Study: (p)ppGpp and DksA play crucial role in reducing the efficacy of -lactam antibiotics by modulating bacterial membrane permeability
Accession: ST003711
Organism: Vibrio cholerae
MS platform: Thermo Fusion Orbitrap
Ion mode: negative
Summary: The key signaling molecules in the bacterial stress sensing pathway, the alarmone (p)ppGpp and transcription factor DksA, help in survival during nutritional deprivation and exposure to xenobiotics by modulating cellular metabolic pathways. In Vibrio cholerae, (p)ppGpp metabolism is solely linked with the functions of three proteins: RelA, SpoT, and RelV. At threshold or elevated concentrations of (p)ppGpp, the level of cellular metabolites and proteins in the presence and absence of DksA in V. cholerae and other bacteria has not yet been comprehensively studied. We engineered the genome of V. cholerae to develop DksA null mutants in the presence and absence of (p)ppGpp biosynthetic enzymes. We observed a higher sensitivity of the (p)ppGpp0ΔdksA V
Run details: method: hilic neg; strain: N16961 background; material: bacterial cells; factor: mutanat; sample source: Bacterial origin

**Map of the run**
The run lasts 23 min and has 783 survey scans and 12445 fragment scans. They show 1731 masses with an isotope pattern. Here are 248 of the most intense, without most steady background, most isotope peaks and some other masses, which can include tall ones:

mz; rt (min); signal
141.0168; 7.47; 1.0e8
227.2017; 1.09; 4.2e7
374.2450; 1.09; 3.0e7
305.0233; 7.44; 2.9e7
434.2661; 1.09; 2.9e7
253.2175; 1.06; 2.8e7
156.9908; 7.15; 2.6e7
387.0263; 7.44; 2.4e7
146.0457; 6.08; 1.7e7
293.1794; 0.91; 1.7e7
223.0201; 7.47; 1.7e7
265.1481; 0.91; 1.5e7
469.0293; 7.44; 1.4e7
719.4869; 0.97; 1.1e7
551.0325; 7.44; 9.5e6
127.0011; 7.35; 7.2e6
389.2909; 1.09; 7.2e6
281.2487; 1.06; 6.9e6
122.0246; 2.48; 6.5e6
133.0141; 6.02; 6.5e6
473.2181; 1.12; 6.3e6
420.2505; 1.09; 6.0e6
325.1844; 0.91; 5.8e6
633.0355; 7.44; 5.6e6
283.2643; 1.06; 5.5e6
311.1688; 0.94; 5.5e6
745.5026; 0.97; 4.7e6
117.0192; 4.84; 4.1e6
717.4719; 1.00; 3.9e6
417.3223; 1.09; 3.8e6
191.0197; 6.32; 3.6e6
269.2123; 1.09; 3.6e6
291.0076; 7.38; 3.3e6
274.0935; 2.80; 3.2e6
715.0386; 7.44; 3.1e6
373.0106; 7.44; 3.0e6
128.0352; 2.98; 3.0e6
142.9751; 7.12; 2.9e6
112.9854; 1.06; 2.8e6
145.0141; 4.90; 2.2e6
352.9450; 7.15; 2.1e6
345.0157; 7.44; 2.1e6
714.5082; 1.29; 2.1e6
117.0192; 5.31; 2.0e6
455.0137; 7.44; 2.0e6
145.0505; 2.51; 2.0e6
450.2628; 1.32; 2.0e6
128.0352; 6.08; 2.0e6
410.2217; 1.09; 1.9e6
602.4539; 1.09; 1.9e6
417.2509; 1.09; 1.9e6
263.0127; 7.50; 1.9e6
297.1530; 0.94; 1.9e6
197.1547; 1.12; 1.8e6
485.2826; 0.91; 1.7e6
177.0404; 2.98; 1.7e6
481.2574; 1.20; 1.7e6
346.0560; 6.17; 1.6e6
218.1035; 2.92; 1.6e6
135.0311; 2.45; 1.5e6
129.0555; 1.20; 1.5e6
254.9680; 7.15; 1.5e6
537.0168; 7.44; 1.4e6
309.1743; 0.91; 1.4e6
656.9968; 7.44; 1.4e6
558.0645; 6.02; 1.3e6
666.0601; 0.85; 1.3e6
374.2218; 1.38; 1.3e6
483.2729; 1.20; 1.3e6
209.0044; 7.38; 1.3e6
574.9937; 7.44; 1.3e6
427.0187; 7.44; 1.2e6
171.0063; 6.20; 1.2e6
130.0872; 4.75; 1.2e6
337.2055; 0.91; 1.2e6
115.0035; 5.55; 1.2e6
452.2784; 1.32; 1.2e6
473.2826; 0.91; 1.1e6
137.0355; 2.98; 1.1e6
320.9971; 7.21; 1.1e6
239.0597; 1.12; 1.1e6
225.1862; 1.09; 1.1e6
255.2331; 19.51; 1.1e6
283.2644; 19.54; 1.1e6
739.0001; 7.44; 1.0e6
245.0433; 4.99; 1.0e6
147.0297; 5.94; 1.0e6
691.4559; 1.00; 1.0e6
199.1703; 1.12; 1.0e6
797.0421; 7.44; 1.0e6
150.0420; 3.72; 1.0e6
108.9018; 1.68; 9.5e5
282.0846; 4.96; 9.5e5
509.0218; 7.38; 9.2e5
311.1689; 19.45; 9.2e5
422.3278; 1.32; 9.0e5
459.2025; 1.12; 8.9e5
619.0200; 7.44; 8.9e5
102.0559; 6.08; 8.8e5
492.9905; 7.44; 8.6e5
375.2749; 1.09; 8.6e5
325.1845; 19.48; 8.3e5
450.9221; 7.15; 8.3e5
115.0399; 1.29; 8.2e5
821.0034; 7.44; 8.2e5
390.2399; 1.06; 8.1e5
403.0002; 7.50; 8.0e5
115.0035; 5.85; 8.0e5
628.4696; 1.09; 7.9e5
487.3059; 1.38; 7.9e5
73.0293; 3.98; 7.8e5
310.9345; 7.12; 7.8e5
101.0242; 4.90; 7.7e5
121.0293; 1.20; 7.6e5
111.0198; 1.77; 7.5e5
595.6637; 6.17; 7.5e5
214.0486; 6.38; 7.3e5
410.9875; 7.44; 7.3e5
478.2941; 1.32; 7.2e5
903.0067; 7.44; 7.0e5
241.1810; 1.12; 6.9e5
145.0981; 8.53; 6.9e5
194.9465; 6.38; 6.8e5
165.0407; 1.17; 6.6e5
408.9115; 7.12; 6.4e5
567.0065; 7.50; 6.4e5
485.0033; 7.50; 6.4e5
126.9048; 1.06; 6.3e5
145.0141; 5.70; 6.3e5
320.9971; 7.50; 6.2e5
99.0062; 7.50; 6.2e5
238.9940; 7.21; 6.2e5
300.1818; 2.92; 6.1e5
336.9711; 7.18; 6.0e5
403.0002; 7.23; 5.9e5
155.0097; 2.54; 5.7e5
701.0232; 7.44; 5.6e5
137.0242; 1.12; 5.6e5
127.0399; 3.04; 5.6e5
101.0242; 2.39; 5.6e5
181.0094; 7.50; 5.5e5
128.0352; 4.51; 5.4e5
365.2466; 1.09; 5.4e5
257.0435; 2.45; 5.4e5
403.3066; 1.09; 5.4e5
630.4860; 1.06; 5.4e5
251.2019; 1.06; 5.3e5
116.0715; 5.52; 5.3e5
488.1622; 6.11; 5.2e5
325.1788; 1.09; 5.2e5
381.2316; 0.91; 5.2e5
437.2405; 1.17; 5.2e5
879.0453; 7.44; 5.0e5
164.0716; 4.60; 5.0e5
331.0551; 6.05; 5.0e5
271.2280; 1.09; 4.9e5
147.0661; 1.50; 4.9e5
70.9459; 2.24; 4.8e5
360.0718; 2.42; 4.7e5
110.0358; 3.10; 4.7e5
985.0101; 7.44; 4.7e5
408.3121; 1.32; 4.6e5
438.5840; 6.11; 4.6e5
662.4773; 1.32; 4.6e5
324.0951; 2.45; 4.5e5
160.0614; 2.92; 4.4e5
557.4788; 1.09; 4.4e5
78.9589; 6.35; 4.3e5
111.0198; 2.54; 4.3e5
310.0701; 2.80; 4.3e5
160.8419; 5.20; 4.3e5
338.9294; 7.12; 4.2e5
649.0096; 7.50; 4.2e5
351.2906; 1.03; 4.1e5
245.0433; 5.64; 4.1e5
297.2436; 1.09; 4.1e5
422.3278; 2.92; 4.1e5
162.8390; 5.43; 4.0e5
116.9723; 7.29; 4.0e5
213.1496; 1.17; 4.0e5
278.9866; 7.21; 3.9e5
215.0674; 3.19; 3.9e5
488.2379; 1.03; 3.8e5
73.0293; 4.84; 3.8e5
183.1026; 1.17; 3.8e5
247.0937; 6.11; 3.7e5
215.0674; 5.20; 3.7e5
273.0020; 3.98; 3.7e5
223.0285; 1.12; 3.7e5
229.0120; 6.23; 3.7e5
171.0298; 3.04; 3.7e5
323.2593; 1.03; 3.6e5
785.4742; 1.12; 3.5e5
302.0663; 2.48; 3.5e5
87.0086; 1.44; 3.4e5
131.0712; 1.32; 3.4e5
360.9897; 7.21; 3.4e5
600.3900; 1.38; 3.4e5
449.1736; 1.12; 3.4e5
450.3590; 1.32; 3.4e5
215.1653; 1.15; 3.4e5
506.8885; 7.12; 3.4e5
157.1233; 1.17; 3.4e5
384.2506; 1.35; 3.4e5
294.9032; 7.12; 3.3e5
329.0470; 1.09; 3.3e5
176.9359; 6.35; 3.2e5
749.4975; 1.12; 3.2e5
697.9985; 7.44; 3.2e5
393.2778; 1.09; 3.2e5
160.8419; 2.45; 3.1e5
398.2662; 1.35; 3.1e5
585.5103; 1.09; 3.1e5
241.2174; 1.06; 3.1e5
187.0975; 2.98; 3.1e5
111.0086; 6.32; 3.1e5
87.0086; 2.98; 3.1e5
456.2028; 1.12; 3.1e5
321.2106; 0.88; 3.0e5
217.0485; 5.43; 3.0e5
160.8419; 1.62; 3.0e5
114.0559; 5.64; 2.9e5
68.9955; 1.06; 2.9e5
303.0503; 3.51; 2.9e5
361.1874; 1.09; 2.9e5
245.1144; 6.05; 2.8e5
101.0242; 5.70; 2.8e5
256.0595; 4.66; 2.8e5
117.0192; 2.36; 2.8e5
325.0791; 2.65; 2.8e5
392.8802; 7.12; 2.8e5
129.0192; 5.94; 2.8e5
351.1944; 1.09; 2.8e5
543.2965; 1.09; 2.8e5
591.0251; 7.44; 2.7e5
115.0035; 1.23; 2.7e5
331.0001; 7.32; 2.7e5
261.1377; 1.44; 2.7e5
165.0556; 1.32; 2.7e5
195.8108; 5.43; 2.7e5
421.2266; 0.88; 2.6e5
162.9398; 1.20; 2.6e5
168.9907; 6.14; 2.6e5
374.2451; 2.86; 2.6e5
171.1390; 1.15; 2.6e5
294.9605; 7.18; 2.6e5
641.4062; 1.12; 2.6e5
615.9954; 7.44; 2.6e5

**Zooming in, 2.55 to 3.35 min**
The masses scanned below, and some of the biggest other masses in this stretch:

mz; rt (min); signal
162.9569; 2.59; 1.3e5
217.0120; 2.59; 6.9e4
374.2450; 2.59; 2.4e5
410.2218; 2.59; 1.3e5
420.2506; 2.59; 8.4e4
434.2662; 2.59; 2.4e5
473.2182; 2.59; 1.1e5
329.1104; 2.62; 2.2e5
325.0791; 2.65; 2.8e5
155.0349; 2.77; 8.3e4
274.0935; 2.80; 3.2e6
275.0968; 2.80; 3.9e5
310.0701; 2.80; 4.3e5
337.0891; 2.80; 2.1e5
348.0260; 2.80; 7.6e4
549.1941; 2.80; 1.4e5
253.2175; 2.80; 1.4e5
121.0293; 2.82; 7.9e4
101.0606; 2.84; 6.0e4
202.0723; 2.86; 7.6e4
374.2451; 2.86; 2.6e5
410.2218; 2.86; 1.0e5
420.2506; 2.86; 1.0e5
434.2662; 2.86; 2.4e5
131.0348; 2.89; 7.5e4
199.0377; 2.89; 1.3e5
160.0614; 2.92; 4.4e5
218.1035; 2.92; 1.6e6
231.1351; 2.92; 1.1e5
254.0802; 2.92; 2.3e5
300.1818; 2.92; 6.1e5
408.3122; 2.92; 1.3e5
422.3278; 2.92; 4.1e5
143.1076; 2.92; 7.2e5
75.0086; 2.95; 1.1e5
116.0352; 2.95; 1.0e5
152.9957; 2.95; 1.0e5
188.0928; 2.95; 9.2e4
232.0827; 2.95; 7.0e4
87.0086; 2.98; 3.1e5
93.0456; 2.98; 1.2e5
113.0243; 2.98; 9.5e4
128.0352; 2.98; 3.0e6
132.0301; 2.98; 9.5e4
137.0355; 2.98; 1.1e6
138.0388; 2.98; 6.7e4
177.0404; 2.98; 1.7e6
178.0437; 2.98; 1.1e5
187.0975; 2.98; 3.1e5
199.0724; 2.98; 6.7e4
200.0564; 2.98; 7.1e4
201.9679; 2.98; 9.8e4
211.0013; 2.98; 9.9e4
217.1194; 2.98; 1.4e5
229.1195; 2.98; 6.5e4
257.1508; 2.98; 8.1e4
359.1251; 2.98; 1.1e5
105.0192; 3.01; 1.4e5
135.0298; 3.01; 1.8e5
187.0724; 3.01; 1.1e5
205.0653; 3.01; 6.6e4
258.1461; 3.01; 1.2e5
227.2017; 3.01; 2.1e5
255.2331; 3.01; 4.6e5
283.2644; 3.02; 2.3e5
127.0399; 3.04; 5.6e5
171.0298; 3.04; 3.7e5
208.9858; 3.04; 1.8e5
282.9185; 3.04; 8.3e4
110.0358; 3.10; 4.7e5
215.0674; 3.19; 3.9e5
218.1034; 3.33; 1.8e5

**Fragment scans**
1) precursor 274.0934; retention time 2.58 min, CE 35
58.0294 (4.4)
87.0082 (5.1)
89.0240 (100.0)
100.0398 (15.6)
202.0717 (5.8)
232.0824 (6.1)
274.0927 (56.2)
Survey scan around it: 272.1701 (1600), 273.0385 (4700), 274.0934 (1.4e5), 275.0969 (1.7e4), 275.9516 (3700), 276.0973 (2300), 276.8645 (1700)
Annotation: Ion C11H16NO7-, likely [M-H]- of C11H17NO7; structure open.
Chance of each structure for C11H17NO7 [M-H]-: CC(O)=NC1C2OCC(O2)C(O)C1OC(C)C(=O)O (0.43); CC(=O)NC1C2COC(O2)C(O)C1OC(C)C(=O)O (0.06); none of these (0.51)
Assigned peaks: 58.0294: C2H4NO-; 87.0082: C3H3O3-; 89.0240: C3H5O3-; 100.0398: C4H6NO2-; 202.0717: C8H12NO5- (C3H4O2 lost); 232.0824: C9H14NO6- (C2H2O lost); 274.0927: C11H16NO7- precursor

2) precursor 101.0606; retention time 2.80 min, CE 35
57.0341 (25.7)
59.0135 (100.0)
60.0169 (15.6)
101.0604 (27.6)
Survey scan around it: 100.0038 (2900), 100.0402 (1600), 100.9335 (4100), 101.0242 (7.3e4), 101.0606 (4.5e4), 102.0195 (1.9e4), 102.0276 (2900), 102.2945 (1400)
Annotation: Ion C5H9O2-, likely [M-H]- of C5H10O2; structure open. The spectrum may be mixed.
Chance of each structure for C5H10O2 [M-H]-: isovalerate, CC(C)CC(=O)O (0.31); Propyl acetate, CCCOC(C)=O (0.11); Isopropyl acetate, CC(=O)OC(C)C (0.07); Pivalic acid, CC(C)(C)C(=O)O (0.05); Methyl isobutyrate, COC(=O)C(C)C (0.04); none of these (0.42)
Assigned peaks: 57.0341: C3H5O- (C2H4O lost); 59.0135: C2H3O2- (C3H6 lost); 101.0604: C5H9O2- precursor

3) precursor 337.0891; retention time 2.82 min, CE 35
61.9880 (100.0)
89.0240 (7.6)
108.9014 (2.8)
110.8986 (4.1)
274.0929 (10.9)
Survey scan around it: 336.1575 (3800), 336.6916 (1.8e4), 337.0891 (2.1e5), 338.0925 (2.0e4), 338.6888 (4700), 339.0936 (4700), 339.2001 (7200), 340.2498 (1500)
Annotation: This mass peaks at the same time as that of scan 1, and the two masses fit one molecule, C11H17NO7, as [M-H]- there and [M+NO3]- here. That would make the ion C11H17N2O10-.
Assigned peaks: 89.0240: C3H5O3-

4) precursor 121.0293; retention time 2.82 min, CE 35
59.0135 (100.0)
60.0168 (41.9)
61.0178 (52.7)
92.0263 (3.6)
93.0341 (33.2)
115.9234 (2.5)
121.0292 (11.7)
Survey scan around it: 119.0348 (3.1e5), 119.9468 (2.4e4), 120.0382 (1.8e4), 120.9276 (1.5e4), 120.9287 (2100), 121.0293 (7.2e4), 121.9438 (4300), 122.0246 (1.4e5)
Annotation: Ion C7H5O2-, likely [M-H]- of C7H6O2; structure open.

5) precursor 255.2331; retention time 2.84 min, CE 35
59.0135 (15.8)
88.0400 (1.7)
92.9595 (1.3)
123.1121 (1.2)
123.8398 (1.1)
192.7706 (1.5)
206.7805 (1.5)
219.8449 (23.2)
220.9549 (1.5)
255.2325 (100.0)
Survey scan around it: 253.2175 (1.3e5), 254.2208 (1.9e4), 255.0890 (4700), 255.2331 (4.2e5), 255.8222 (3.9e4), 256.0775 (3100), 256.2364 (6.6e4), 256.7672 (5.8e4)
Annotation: Ion C16H31O2-, likely [M-H]- of C16H32O2; structure open.

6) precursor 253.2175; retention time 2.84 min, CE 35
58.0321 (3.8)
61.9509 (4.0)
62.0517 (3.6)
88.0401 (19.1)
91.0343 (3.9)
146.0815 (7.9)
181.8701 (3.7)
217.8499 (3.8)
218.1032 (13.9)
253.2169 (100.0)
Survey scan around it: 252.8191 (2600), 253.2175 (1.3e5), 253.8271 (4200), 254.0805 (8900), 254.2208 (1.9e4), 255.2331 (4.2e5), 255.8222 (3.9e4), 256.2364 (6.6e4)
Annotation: Ion formula C16H29O2-; adduct and structure open. This scan alone may not settle the call.

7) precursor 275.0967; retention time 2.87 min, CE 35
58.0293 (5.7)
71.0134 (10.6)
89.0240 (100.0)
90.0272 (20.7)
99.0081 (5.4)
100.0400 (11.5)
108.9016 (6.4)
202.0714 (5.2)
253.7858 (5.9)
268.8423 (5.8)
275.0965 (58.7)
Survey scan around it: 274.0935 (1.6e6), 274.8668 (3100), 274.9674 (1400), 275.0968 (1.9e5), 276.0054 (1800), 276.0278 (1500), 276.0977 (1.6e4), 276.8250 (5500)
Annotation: Ion C11H16NO7-, likely [M-H]- of C11H17NO7; structure open. What was isolated is the M+1 isotope of that ion.

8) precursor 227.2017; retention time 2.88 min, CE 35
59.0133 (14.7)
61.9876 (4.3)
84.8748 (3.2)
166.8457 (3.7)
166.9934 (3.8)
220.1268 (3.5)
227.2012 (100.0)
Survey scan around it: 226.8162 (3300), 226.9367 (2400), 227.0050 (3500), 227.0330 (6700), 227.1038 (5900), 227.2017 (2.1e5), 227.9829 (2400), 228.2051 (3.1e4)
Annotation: Ion formula C14H27O2-; adduct and structure open.

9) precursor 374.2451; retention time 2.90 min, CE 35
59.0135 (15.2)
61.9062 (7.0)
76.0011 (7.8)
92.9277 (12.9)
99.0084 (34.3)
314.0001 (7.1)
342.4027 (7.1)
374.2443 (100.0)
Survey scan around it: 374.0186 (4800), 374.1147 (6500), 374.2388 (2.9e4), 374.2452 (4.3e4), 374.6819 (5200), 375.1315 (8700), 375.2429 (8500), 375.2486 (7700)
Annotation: Tentative composition C21H32N3O3-. This ion alone may not settle the call. The spectrum may be mixed.
Assigned peaks: 59.0135: C2H3O2-; 99.0084: C4H3O3-; 374.2443: C21H32N3O3- precursor

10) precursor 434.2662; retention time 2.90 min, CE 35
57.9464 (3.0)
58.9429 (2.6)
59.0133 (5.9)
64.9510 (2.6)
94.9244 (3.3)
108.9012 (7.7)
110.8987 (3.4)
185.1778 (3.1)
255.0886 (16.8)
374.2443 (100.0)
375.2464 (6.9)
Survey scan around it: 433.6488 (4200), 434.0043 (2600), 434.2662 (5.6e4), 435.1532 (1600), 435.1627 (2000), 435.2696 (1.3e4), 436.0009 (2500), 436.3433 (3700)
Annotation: Precursor loses C2H4O2 to 374.2443. Ranked ion formulas (unconfirmed): C23H36N3O5-, score 0.37. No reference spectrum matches.

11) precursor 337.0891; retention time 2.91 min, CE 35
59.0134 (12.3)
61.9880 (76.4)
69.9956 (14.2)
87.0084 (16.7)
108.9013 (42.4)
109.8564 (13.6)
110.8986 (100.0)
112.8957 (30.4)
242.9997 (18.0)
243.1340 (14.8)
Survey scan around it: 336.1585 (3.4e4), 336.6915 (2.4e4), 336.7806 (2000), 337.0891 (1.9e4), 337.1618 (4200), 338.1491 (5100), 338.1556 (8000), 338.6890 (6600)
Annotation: This mass peaks at the same time as that of scan 1, and the two masses fit one molecule, C11H17NO7, as [M-H]- there and [M+NO3]- here. From this scan alone: No formula scored well. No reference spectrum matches. The spectrum may be mixed.

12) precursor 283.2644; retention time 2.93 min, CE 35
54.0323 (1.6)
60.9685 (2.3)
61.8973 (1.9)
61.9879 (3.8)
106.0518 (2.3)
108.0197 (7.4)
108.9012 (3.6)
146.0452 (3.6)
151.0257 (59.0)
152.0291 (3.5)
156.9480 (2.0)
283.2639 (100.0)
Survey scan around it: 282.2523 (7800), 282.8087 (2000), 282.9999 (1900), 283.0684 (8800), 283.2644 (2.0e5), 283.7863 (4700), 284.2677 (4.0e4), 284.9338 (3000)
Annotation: Tentative composition C18H35O2-.

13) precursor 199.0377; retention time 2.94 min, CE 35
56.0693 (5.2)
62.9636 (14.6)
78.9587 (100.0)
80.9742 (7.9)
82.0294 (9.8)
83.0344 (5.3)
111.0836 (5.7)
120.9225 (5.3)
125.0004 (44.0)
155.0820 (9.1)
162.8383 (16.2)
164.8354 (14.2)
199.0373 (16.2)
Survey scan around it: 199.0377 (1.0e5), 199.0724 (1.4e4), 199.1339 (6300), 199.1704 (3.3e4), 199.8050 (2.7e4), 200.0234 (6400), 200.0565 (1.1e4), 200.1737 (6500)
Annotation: Tentative composition C5H12O6P-.
Assigned peaks: 78.9587: O3P-; 80.9742: H2O3P-; 125.0004: C2H6O4P- (C3H6O2 lost); 199.0373: C5H12O6P- precursor

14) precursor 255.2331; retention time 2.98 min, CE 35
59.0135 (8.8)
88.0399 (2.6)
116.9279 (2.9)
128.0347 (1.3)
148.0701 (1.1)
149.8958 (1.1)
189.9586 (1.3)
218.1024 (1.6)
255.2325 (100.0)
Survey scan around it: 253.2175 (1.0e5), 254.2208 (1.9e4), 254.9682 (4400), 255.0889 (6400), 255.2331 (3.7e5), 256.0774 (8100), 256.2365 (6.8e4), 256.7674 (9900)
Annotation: Ion formula C16H31O2-; adduct and structure open.

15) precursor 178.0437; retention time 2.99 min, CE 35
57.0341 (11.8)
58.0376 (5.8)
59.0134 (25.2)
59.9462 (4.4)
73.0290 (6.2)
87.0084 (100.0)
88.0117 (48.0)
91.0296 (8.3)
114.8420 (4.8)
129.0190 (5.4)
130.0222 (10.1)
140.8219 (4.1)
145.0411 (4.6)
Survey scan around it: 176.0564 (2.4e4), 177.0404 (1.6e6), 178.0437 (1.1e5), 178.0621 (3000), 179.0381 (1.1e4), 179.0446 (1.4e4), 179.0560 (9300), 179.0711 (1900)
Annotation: [M-H]- of C6H10O6; best candidate, uncertain: 2-keto-3-deoxy-d-gluconic acid, O=C(O)C(=O)CC(O)C(O)CO. What was isolated is the M+1 isotope of that ion.

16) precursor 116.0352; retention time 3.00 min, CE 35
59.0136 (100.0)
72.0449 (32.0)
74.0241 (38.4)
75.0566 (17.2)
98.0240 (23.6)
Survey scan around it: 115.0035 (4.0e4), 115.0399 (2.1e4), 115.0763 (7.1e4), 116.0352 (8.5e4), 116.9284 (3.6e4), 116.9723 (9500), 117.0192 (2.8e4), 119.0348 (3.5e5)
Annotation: Ion formula C4H6NO3-; adduct and structure open.
Assigned peaks: 59.0136: C2H3O2- (C2H3NO lost); 72.0449: C3H6NO- (CO2 lost); 74.0241: C2H4NO2- (C2H2O lost); 98.0240: C4H4NO2- (H2O lost)

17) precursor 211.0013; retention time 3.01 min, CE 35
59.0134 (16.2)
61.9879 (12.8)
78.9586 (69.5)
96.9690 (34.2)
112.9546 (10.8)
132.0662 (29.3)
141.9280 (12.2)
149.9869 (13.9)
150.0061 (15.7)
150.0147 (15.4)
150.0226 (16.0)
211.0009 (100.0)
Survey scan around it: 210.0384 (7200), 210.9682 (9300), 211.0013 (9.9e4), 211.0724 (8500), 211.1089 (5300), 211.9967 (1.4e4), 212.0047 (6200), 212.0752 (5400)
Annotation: Ion formula C5H8O7P-; adduct and structure open.

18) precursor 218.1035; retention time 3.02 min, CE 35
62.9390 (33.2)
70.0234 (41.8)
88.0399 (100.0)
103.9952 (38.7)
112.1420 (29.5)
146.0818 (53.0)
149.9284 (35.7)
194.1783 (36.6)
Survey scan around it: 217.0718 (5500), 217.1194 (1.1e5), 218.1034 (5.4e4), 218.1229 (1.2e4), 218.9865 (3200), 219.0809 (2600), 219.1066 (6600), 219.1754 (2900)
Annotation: [M-H]- of C9H17NO5; best candidate, uncertain: pantothenic acid, CC(C)(CO)C(O)C(=O)NCCC(=O)O. Much of the strong signal is not assigned to this ion.

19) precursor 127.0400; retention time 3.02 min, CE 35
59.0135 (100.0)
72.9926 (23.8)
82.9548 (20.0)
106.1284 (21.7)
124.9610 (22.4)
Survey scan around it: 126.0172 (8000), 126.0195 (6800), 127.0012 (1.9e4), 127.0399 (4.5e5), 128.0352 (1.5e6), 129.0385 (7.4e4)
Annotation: Ion formula C6H7O3-; adduct and structure open.
Assigned peaks: 59.0135: C2H3O2- (C4H4O lost); 72.9926: C2HO3- (C4H6 lost)

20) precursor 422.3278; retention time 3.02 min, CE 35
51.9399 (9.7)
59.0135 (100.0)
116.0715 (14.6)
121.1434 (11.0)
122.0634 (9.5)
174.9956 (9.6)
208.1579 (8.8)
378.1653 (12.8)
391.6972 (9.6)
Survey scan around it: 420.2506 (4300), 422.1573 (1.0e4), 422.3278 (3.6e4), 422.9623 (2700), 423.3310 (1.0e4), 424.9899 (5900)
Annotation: Tentative composition C25H44NO4-.
Assigned peaks: 59.0135: C2H3O2-; 116.0715: C5H10NO2-

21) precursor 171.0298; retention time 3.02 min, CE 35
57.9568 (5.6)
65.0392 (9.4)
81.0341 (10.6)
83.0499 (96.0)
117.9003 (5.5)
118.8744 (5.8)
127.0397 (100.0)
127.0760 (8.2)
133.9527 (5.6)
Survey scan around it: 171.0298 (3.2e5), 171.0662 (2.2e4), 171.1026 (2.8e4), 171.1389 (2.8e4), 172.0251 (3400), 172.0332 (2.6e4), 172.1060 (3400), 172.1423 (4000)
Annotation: Ion C7H7O5-, likely [M-H]- of C7H8O5; structure open.
Chance of each structure for C7H8O5 [M-H]-: 2-oxohept-4-enedioate, O=C(O)CC=CCC(=O)C(=O)O (0.13); 2-methylidene-3-oxohexanedioic acid, C=C(C(=O)O)C(=O)CCC(=O)O (0.09); none of these (0.78)
Assigned peaks: 65.0392: C5H5-; 81.0341: C5H5O- (C2H2O4 lost); 83.0499: C5H7O- (C2O4 lost); 127.0397: C6H7O3- (CO2 lost)

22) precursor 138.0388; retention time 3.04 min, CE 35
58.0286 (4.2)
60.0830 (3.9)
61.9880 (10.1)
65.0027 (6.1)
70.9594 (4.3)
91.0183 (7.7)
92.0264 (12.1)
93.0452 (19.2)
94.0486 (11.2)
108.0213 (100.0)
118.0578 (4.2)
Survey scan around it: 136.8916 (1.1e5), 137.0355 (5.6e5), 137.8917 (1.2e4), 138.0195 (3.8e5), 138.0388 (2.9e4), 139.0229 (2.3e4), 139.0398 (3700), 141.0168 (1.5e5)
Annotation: Tentative composition C6H5N2O2-. What was isolated is the M+1 isotope of that ion. The spectrum may be mixed.

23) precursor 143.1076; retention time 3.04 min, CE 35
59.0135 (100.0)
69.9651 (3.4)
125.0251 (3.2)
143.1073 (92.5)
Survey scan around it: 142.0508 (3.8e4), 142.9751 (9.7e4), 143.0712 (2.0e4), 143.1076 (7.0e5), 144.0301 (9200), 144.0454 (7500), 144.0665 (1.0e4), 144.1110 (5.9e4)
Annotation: Ion C8H15O2-, likely [M-H]- of C8H16O2; structure open.
Chance of each structure for C8H16O2 [M-H]-: Hexyl acetate, CCCCCCOC(C)=O (0.25); none of these (0.75)
Assigned peaks: 59.0135: C2H3O2- (C6H12 lost); 143.1073: C8H15O2- precursor

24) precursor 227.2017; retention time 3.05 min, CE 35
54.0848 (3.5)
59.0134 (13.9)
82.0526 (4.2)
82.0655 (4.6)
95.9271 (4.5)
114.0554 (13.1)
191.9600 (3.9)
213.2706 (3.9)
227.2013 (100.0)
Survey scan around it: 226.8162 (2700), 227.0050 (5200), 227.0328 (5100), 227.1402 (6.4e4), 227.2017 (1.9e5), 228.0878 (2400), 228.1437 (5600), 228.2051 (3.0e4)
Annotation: Ion C14H27O2-, likely [M-H]- of C14H28O2; structure open.

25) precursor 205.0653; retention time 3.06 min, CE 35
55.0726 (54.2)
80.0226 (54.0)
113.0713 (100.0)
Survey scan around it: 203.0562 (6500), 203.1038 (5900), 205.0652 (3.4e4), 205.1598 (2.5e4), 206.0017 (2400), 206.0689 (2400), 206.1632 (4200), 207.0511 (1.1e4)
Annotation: Ion C7H13N2O3S-, likely [M-H]- of C7H14N2O3S; structure open.
Chance of each structure for C7H14N2O3S [M-H]-: Glycylmethionine, CSCCC(NC(=O)CN)C(=O)O (0.26); Methionylglycine, CSCCC(N)C(=O)NCC(=O)O (0.12); none of these (0.62)
Assigned peaks: 113.0713: C5H9N2O- (C2H4O2S lost)

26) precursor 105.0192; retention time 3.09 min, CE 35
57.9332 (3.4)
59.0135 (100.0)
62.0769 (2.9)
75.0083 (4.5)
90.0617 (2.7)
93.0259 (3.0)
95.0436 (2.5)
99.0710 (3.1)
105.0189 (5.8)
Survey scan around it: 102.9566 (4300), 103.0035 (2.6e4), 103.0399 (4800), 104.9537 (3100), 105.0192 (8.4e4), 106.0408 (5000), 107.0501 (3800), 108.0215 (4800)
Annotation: Tentative composition C3H5O4-.
Assigned peaks: 59.0135: C2H3O2- (CH2O2 lost); 75.0083: C2H3O3- (CH2O lost); 105.0189: C3H5O4- precursor

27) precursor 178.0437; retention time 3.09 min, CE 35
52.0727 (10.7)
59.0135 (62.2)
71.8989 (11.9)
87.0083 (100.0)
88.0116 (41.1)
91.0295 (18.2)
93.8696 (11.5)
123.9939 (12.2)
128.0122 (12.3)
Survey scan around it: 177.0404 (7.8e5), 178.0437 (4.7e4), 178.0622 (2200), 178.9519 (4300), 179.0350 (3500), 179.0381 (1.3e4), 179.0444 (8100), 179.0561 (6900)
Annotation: [M-H]- of C6H10O6; best candidate, uncertain: 2-keto-3-deoxy-d-gluconic acid, O=C(O)C(=O)CC(O)C(O)CO. What was isolated is the M+1 isotope of that ion.

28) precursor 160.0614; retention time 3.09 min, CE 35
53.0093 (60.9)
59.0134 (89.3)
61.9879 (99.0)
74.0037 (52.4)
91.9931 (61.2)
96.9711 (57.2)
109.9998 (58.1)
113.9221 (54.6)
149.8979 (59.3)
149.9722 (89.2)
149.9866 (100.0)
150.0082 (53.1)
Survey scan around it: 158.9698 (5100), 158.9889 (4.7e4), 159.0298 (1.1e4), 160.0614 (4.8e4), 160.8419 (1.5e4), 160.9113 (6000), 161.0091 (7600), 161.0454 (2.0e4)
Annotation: Ion formula C6H10NO4-; adduct and structure open. This scan alone may not settle the call. Much of the strong signal is not assigned to this ion.

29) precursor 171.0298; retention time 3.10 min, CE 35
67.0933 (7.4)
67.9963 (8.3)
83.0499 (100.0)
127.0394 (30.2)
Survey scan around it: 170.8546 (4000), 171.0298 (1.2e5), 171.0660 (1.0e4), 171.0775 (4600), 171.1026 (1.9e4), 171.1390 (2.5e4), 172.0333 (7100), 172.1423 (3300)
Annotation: Ion C7H7O5-, likely [M-H]- of C7H8O5; structure open.
Chance of each structure for C7H8O5 [M-H]-: 2-oxohept-4-enedioate, O=C(O)CC=CCC(=O)C(=O)O (0.08); CC1(C(=O)O)CC(=O)OC(=O)C1 (in silico) (0.05); none of these (0.87)
Assigned peaks: 83.0499: C5H7O- (C2O4 lost); 127.0394: C6H7O3- (CO2 lost)

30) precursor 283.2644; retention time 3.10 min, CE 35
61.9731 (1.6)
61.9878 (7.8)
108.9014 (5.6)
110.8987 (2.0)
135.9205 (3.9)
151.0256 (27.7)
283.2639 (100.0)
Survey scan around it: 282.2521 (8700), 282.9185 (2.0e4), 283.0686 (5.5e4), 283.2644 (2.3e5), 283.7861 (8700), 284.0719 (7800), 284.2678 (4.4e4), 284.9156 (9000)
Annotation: Tentative composition C18H35O2-.

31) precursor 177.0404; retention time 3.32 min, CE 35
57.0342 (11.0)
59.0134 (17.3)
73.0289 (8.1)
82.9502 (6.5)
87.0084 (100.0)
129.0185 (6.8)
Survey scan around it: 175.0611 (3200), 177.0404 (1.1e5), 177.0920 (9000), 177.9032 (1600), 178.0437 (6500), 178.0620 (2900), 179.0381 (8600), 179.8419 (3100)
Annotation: Putatively 2-keto-3-deoxy-d-gluconic acid (C6H10O6, [M-H]-): O=C(O)C(=O)CC(O)C(O)CO Stereochemistry is not determined. Class: Organic acids and derivatives > Keto acids and derivatives.
Assigned peaks: 57.0342: C3H5O-; 59.0134: C2H3O2- acetate or sugar cross-ring ion; 73.0289: C3H5O2-; 87.0084: C3H3O3- (C3H6O3 lost); 129.0185: C5H5O4- (CH4O2 lost)

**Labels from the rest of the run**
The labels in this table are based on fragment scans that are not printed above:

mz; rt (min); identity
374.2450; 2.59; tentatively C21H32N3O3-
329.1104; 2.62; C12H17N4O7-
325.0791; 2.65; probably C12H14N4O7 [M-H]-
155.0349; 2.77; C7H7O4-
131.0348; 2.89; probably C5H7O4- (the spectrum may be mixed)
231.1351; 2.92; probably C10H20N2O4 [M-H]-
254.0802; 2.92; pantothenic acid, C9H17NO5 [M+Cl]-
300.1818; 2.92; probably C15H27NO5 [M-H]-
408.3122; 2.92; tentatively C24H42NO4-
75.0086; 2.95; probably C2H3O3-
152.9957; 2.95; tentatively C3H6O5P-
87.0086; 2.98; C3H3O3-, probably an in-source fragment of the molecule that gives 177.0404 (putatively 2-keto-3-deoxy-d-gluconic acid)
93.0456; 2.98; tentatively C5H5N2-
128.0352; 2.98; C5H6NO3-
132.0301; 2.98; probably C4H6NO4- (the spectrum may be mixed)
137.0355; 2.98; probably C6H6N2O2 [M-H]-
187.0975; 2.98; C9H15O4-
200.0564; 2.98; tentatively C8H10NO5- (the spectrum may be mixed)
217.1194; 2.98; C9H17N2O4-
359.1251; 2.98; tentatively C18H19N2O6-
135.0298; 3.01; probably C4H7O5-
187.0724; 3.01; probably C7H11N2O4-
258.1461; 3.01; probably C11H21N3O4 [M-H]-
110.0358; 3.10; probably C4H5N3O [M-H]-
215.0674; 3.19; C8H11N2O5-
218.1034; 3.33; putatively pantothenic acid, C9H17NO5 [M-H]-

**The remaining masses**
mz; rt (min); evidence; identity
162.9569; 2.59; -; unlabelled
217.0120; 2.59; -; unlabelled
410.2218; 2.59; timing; probably [M+Cl]- of the molecule that gives 374.2450 (tentatively C21H33N3O3)
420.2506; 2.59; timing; probably [M+HCOO]- of the molecule that gives 374.2450 (tentatively C21H33N3O3)
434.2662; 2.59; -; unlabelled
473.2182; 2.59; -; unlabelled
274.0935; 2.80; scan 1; probably C11H17NO7 [M-H]-
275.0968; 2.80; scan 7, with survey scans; probably an isotope peak of 274.0935
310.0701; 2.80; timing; probably [M+Cl]- of the molecule that gives 274.0935 (C11H17NO7)
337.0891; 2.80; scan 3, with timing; probably [M+NO3]- of the molecule that gives 274.0935 (C11H17NO7)
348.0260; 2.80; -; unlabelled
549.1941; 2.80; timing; probably [2M-H]- of the molecule that gives 274.0935 (C11H17NO7)
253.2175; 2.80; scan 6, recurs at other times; probably C16H29O2- (perhaps background, or a peak's tail)
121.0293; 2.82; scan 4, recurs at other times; probably C7H6O2 [M-H]- (perhaps background, or a peak's tail)
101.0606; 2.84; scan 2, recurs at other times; probably C5H10O2 [M-H]- (the spectrum may be mixed) (perhaps background, or a peak's tail)
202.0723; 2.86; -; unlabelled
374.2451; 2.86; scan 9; tentatively C21H32N3O3- (the spectrum may be mixed), which with 420.2506 and 410.2218 fits [M-H]- of C21H33N3O3
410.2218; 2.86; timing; probably [M+Cl]- of the molecule that gives 374.2451 (tentatively C21H33N3O3)
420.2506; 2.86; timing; probably [M+HCOO]- of the molecule that gives 374.2451 (tentatively C21H33N3O3)
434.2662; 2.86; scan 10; unlabelled
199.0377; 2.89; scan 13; tentatively C5H12O6P-
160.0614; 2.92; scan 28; probably C6H10NO4- (the spectrum may be mixed)
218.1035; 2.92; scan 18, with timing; probably [M-H]- of the molecule that gives 254.0802 (pantothenic acid)
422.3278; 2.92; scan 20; tentatively C25H44NO4-
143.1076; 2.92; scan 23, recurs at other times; probably C8H16O2 [M-H]- (perhaps background, or a peak's tail)
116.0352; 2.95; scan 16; C4H6NO3-
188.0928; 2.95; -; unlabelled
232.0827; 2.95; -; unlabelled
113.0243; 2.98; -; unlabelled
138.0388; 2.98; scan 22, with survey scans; probably an isotope peak of 137.0355
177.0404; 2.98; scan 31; putatively 2-keto-3-deoxy-d-gluconic acid, C6H10O6 [M-H]-
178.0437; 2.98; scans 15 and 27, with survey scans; probably an isotope peak of 177.0404
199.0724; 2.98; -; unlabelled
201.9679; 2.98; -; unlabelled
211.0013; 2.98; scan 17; probably C5H8O7P-
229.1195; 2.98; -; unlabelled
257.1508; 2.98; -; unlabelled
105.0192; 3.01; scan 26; tentatively C3H5O4-
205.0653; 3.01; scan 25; probably C7H14N2O3S [M-H]-
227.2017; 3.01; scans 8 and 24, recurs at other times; probably C14H28O2 [M-H]- (perhaps background, or a peak's tail)
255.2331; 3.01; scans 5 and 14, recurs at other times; probably C16H32O2 [M-H]- (perhaps background, or a peak's tail)
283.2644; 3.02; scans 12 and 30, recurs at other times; tentatively C18H35O2- (perhaps background, or a peak's tail)
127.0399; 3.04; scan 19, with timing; C6H7O3-, probably an in-source fragment of the molecule that gives 171.0298 (C7H8O5)
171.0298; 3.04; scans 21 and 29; probably C7H8O5 [M-H]-
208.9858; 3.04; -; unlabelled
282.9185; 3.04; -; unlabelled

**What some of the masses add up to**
- At 2.59 min, 3 masses probably come from one molecule, C21H33N3O3: 374.2450 [M-H]-, 420.2506 [M+HCOO]- and 410.2218 [M+Cl]-.
- At 2.80 min, 4 masses probably come from one molecule, C11H17NO7: 274.0935 [M-H]-, 310.0701 [M+Cl]-, 337.0891 [M+NO3]- and 549.1941 [2M-H]-.
- At 2.86 min, 3 masses probably come from one molecule, C21H33N3O3: 374.2451 [M-H]-, 420.2506 [M+HCOO]- and 410.2218 [M+Cl]-.
- At 2.92 min, 2 masses probably come from one molecule, pantothenic acid (C9H17NO5): 254.0802 [M+Cl]- and 218.1035 [M-H]-.
- At 2.98 min, 2 masses probably come from one molecule, putatively 2-keto-3-deoxy-d-gluconic acid (C6H10O6): 177.0404 [M-H]- and 87.0086 fragment.
- At 3.04 min, 2 masses probably come from one molecule, C7H8O5: 171.0298 [M-H]- and 127.0399 fragment.